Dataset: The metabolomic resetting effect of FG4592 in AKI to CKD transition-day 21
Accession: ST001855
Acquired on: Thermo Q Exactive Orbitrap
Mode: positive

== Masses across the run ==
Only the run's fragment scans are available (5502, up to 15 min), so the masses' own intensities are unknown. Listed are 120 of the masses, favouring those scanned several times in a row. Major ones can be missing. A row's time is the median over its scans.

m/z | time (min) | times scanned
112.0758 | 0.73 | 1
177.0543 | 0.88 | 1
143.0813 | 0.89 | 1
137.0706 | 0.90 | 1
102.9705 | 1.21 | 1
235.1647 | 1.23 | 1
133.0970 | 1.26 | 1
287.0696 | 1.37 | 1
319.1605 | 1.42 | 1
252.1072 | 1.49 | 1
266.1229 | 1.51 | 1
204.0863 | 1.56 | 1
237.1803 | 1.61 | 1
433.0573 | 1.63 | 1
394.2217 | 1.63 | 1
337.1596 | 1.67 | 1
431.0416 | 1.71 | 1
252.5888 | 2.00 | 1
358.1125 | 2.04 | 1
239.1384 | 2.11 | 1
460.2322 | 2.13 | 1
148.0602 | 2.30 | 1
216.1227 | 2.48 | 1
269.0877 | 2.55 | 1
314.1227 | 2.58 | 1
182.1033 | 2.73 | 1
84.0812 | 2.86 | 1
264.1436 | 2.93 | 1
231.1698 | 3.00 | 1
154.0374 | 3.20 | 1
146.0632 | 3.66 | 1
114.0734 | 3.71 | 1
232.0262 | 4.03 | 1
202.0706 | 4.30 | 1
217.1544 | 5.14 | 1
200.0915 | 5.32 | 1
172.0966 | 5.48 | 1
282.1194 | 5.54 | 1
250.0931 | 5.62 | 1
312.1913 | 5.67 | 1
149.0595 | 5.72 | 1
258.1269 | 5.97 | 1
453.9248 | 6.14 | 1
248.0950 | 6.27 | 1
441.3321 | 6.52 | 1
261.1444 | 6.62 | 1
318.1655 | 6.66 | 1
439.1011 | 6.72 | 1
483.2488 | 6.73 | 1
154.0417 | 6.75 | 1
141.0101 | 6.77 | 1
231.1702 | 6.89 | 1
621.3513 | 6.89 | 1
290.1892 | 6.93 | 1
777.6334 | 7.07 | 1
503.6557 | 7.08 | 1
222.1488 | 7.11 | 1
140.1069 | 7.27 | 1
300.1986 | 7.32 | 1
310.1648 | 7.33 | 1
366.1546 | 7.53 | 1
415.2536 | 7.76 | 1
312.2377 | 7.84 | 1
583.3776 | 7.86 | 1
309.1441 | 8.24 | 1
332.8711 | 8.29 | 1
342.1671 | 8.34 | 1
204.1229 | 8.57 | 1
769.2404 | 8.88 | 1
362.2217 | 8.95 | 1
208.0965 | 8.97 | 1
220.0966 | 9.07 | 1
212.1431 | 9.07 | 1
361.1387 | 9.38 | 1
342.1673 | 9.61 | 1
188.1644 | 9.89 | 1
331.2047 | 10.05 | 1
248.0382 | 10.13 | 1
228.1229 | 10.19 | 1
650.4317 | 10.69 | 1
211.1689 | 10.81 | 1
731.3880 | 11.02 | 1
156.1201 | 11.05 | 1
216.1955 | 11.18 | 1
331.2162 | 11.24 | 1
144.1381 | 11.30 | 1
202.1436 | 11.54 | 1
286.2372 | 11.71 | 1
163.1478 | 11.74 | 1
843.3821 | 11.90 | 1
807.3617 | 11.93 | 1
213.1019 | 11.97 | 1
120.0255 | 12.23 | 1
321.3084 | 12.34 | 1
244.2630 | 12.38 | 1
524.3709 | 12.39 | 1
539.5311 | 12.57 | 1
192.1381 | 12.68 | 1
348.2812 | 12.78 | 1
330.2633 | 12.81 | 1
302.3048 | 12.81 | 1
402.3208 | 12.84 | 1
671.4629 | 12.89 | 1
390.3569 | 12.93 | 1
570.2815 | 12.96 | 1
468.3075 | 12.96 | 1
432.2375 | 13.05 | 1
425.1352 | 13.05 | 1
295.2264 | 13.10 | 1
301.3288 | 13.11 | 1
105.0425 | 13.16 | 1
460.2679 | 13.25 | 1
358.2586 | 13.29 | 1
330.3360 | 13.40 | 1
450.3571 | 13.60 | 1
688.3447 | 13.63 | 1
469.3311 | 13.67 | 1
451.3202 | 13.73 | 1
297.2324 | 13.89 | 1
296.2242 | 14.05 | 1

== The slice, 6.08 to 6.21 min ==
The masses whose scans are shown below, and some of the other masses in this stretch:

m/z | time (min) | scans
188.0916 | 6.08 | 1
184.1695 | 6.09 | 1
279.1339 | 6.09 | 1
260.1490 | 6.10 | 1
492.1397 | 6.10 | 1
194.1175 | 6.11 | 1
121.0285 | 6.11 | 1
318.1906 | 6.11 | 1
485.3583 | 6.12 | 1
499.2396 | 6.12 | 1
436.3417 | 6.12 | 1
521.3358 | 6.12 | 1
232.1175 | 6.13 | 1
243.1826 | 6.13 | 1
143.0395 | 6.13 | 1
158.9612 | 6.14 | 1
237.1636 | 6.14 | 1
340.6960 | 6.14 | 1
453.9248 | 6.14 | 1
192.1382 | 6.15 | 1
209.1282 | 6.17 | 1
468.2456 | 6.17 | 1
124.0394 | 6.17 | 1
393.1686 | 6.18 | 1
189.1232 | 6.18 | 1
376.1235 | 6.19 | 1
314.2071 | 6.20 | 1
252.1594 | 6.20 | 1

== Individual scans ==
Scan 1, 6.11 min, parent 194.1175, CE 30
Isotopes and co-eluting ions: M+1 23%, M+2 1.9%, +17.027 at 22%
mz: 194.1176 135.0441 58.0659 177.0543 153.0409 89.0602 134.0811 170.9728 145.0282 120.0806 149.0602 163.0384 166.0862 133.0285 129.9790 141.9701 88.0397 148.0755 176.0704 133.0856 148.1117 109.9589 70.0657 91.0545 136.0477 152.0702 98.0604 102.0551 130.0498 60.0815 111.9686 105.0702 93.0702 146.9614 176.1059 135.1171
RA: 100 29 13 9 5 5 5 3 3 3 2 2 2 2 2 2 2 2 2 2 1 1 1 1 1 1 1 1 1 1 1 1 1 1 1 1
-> Ion formula C11H16NO2+; adduct and structure open. (p = 0.99).
Peaks: 58.0659 = C3H8N+; 70.0657 = C4H8N+; 88.0397 = C3H6NO2+; 91.0545 = C7H7+; 98.0604 = C5H8NO+ (C6H8O lost); 120.0806 = C8H10N+ (C3H6O2 lost); 135.0441 = C8H7O2+ (C3H9N lost); 148.0755 = C9H10NO+ (C2H6O lost); 148.1117 = C10H14N+ (CH2O2 lost); 149.0602 = C9H9O2+ (C2H7N lost); 152.0702 = C8H10NO2+ (C3H6 lost); 166.0862 = C9H12NO2+ (C2H4 lost); 194.1176 = precursor

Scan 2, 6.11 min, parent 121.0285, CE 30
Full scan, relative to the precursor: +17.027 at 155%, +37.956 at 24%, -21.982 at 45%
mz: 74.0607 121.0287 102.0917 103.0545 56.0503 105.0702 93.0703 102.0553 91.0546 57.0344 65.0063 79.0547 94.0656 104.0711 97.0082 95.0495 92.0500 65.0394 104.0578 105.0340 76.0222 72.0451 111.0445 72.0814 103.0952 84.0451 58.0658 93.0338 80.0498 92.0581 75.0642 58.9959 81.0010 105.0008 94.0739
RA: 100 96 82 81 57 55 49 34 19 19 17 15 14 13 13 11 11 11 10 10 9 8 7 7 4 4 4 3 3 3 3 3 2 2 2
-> Ion formula probably C7H5O2+. This spectrum alone may not be enough to confirm it.

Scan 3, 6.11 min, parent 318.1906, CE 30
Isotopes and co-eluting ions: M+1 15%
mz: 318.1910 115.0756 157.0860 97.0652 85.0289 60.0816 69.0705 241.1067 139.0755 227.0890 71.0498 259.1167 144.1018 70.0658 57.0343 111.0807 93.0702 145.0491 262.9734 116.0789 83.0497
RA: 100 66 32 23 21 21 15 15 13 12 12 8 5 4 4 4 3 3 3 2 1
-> Ion C15H28NO6+, likely [M+H]+ of C15H27NO6; structure open. (p = 0.84).
Peaks: 57.0343 = C3H5O+; 60.0816 = C3H10N+; 69.0705 = C5H9+; 70.0658 = C4H8N+; 71.0498 = C4H7O+; 85.0289 = C4H5O2+; 93.0702 = C7H9+; 97.0652 = C6H9O+; 111.0807 = C7H11O+; 115.0756 = C6H11O2+; 139.0755 = C8H11O2+; 144.1018 = C7H14NO2+; 145.0491 = C6H9O4+; 157.0860 = C8H13O3+; 241.1067 = C12H17O5+; 318.1910 = precursor

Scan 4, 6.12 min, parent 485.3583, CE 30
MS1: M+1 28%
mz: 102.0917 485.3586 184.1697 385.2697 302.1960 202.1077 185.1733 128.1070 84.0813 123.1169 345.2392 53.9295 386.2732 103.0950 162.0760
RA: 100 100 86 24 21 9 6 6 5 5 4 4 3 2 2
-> Ion C26H49N2O6+, likely [M+H]+ of C26H48N2O6; structure open. (p = 0.99). Class: Piperidines.
Possible structures for C26H48N2O6 [M+H]+ (probability): 0.49 CC1(C)CC(OC(=O)CCC(=O)OC2CC(C)(C)N(CCO)C(C)(C)C2)CC(C)(C)N1CCO; 0.05 CCON1C(C)(C)CC(OC(=O)CCC(=O)OC2CC(C)(C)N(OCC)C(C)(C)C2)CC1(C)C; 0.46 something else
Peaks: 84.0813 = C5H10N+; 102.0917 = C5H12NO+; 123.1169 = C9H15+; 128.1070 = C7H14NO+; 184.1697 = C11H22NO+; 202.1077 = C9H16NO4+; 302.1960 = C15H28NO5+; 345.2392 = C17H33N2O5+; 385.2697 = C20H37N2O5+; 485.3586 = precursor

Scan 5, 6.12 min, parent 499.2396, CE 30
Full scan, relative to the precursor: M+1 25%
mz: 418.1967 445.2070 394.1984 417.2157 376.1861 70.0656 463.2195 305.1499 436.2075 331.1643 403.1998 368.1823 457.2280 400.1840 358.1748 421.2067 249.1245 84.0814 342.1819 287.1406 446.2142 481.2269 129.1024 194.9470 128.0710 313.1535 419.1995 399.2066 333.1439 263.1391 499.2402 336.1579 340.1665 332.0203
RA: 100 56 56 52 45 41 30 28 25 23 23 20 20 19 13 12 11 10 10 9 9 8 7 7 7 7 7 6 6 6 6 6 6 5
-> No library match. Tentative formulas, best first: C22H35N4O9+, score 0.41. Mass differences fit 2 H2O to 463.2195. By mass alone: 129.1024 C6H13N2O+, 128.0710 C6H10NO2+, 84.0814 C5H10N+, 70.0656 C4H8N+. Often a marker: 70.0656 (proline immonium); isomers are possible.

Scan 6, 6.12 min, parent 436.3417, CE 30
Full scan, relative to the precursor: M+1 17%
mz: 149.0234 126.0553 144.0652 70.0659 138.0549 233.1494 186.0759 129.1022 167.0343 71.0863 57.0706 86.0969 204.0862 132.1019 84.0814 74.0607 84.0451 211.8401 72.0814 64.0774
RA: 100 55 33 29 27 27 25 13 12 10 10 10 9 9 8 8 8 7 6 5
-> Ion formula C26H46NO4+; adduct and structure open. (p = 0.94). Class: Benzene and substituted derivatives.
Peaks: 57.0706 = C4H9+; 70.0659 = C4H8N+; 71.0863 = C5H11+; 72.0814 = C4H10N+; 74.0607 = C3H8NO+; 84.0451 = C4H6NO+; 84.0814 = C5H10N+; 86.0969 = C5H12N+; 126.0553 = C6H8NO2+; 132.1019 = C6H14NO2+; 138.0549 = C7H8NO2+; 144.0652 = C6H10NO3+; 149.0234 = C8H5O3+; 167.0343 = C8H7O4+; 186.0759 = C8H12NO4+

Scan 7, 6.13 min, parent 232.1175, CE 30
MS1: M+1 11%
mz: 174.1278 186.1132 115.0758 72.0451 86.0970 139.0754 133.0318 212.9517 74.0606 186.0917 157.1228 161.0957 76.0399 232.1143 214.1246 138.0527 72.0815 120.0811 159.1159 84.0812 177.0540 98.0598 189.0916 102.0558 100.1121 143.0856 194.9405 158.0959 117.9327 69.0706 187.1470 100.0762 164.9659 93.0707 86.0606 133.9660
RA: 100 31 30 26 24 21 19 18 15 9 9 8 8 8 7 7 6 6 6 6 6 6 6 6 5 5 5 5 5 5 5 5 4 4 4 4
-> Ion formula probably C10H18NO5+. (p = 0.73). Class: Carboxylic acids and derivatives.
Peaks: 69.0706 = C5H9+; 72.0451 = C3H6NO+; 72.0815 = C4H10N+; 74.0606 = C3H8NO+; 76.0399 = C2H6NO2+; 84.0812 = C5H10N+; 86.0970 = C5H12N+; 93.0707 = C7H9+; 98.0598 = C5H8NO+; 100.0762 = C5H10NO+; 100.1121 = C6H14N+; 102.0558 = C4H8NO2+; 115.0758 = C6H11O2+; 120.0811 = C8H10N+; 139.0754 = C8H11O2+ (C2H7NO3 lost); 157.1228 = C9H17O2+ (CHNO3 lost); 186.1132 = C9H16NO3+ (CH2O2 lost)

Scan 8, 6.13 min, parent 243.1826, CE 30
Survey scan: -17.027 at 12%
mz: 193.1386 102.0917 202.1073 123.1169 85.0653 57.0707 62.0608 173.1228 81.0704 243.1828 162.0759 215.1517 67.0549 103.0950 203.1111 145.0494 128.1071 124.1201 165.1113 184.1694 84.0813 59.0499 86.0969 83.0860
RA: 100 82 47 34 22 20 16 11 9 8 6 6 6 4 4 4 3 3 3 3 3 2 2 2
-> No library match. No formula scored well. By mass alone: 123.1169 C9H15+, 102.0917 C5H12NO+, 81.0704 C6H9+, 67.0549 C5H7+, 62.0608 C2H8NO+.

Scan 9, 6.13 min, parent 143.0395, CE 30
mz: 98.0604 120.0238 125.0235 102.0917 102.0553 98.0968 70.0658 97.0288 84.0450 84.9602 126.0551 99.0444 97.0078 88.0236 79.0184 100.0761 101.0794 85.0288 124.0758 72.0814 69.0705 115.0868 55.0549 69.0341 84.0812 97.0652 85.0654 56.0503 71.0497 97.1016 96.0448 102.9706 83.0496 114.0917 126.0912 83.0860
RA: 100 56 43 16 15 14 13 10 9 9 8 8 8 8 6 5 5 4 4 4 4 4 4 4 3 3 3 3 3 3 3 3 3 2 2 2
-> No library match. No formula scored well. By mass alone: 98.0604 C5H8NO+, 84.0450 C4H6NO+, 70.0658 C4H8N+. The spectrum may be mixed.

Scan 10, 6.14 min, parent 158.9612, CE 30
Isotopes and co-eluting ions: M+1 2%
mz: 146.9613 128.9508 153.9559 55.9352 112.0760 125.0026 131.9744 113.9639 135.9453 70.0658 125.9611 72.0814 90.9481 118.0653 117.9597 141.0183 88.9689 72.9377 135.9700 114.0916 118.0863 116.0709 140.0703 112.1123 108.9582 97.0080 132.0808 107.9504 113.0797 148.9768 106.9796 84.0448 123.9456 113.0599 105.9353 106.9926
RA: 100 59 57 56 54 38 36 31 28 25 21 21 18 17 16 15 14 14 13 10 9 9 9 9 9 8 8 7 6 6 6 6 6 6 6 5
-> Probably not a sample metabolite as such: iron adduct ion, FeC3H5NO3+. This scan alone may not settle the call. (p = 0.95)

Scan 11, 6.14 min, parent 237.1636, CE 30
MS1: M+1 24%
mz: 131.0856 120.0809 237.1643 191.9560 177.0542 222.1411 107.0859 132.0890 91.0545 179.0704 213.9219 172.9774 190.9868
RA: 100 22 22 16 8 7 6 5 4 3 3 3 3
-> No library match. Tentative formulas, best first: C18H21+, score 0.84. Under C18H21+: assigned ions: 131.0856 C10H11+, 107.0859 C8H11+, 91.0545 C7H7+.

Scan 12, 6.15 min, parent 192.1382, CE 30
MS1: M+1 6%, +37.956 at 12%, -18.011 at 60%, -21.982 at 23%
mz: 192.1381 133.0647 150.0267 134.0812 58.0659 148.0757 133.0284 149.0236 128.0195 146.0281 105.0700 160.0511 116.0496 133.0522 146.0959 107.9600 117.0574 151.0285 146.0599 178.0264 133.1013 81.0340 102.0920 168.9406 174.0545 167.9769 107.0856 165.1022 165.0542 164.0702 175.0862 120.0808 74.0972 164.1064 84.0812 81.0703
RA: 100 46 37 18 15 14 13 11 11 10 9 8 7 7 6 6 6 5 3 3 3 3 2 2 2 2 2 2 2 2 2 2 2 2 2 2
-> Ion formula probably C12H18NO+.

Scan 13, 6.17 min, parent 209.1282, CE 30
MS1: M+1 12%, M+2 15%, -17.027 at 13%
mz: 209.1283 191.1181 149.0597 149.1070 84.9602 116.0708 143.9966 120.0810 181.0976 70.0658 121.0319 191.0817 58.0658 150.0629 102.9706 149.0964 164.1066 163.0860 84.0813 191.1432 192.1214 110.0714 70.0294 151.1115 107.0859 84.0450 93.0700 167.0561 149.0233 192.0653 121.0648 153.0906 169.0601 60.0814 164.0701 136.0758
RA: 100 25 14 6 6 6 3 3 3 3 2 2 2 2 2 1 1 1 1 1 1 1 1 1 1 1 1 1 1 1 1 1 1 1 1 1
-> Ion formula C11H17N2O2+; adduct and structure open. (p = 0.92).
Peaks: 58.0658 = C3H8N+; 70.0658 = C4H8N+; 116.0708 = C5H10NO2+ (C6H7N lost); 120.0810 = C8H10N+ (C3H7NO2 lost); 149.0597 = C9H9O2+ (C2H8N2 lost); 149.0964 = C10H13O+ (CH4N2O lost); 149.1070 = C9H13N2+ (C2H4O2 lost); 164.1066 = C10H14NO+ (CH3NO lost); 181.0976 = C9H13N2O2+ (C2H4 lost); 191.1181 = C11H15N2O+ (H2O lost); 209.1283 = precursor

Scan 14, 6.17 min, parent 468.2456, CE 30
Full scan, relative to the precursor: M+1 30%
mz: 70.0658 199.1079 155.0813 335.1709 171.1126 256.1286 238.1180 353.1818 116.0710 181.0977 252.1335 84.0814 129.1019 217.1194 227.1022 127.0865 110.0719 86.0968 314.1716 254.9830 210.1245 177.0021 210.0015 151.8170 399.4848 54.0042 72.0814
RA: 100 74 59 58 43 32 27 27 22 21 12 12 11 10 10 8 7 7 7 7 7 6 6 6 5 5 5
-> Ion C21H34N5O7+, likely [M+H]+ of C21H33N5O7; structure open. (p = 0.96). Class: Polypeptides.
Possible structures for C21H33N5O7 [M+H]+ (probability): 0.19 CC(O)C(NC(=O)C1CCCN1C(=O)CNC(=O)C1CCCN1)C(=O)N1CCCC1C(=O)O (in silico); 0.81 something else
Peaks: 70.0658 = C4H8N+; 72.0814 = C4H10N+; 84.0814 = C5H10N+; 86.0968 = C5H12N+; 110.0719 = C5H8N3+; 116.0710 = C5H10NO2+; 127.0865 = C6H11N2O+; 129.1019 = C6H13N2O+; 155.0813 = C7H11N2O2+; 171.1126 = C8H15N2O2+; 181.0977 = C9H13N2O2+; 199.1079 = C9H15N2O3+; 210.1245 = C10H16N3O2+; 217.1194 = C9H17N2O4+; 227.1022 = C10H15N2O4+; 256.1286 = C11H18N3O4+; 314.1716 = C14H24N3O5+; 335.1709 = C16H23N4O4+; 353.1818 = C16H25N4O5+

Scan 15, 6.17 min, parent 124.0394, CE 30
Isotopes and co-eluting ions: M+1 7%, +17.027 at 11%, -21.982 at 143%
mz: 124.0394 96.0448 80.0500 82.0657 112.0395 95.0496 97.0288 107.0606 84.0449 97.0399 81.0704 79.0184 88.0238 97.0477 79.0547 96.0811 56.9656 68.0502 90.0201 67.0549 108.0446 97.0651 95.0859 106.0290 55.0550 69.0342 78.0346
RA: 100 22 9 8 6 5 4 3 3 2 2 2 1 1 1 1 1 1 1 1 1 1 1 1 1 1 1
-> Ion formula C6H6NO2+; adduct and structure open. (p = 1.00).
Peaks: 68.0502 = C4H6N+ (C2O2 lost); 79.0184 = C5H3O+ (CH3NO lost); 80.0500 = C5H6N+ (CO2 lost); 96.0448 = C5H6NO+ (CO lost); 97.0288 = C5H5O2+ (HCN lost); 124.0394 = precursor

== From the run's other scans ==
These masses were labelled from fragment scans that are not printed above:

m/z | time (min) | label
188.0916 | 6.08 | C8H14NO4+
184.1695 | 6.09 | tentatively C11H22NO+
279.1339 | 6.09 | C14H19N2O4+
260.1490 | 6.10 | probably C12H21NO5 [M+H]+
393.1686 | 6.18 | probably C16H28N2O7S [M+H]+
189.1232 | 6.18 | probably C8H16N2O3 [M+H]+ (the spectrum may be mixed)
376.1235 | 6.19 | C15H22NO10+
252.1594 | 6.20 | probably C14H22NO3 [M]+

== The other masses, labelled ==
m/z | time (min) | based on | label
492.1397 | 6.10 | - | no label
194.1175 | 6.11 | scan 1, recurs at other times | C11H16NO2+ (perhaps background, or a peak's tail)
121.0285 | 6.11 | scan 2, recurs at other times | tentatively C7H5O2+ (perhaps background, or a peak's tail)
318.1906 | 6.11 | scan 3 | probably C15H27NO6 [M+H]+
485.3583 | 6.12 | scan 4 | probably C26H48N2O6 [M+H]+
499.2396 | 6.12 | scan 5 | no label
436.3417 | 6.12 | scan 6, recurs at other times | C26H46NO4+ (perhaps background, or a peak's tail)
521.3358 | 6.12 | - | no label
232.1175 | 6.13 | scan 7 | tentatively C10H18NO5+
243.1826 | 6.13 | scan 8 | no label
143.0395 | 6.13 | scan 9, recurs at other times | no label (perhaps background, or a peak's tail)
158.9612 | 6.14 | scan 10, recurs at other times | probably an iron adduct ion (perhaps background, or a peak's tail)
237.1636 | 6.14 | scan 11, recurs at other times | no label (perhaps background, or a peak's tail)
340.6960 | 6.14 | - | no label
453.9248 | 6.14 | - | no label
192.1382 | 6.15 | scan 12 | tentatively C12H18NO+
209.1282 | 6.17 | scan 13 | C11H17N2O2+
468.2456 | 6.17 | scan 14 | probably C21H33N5O7 [M+H]+
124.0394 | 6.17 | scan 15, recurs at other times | C6H6NO2+ (perhaps background, or a peak's tail)
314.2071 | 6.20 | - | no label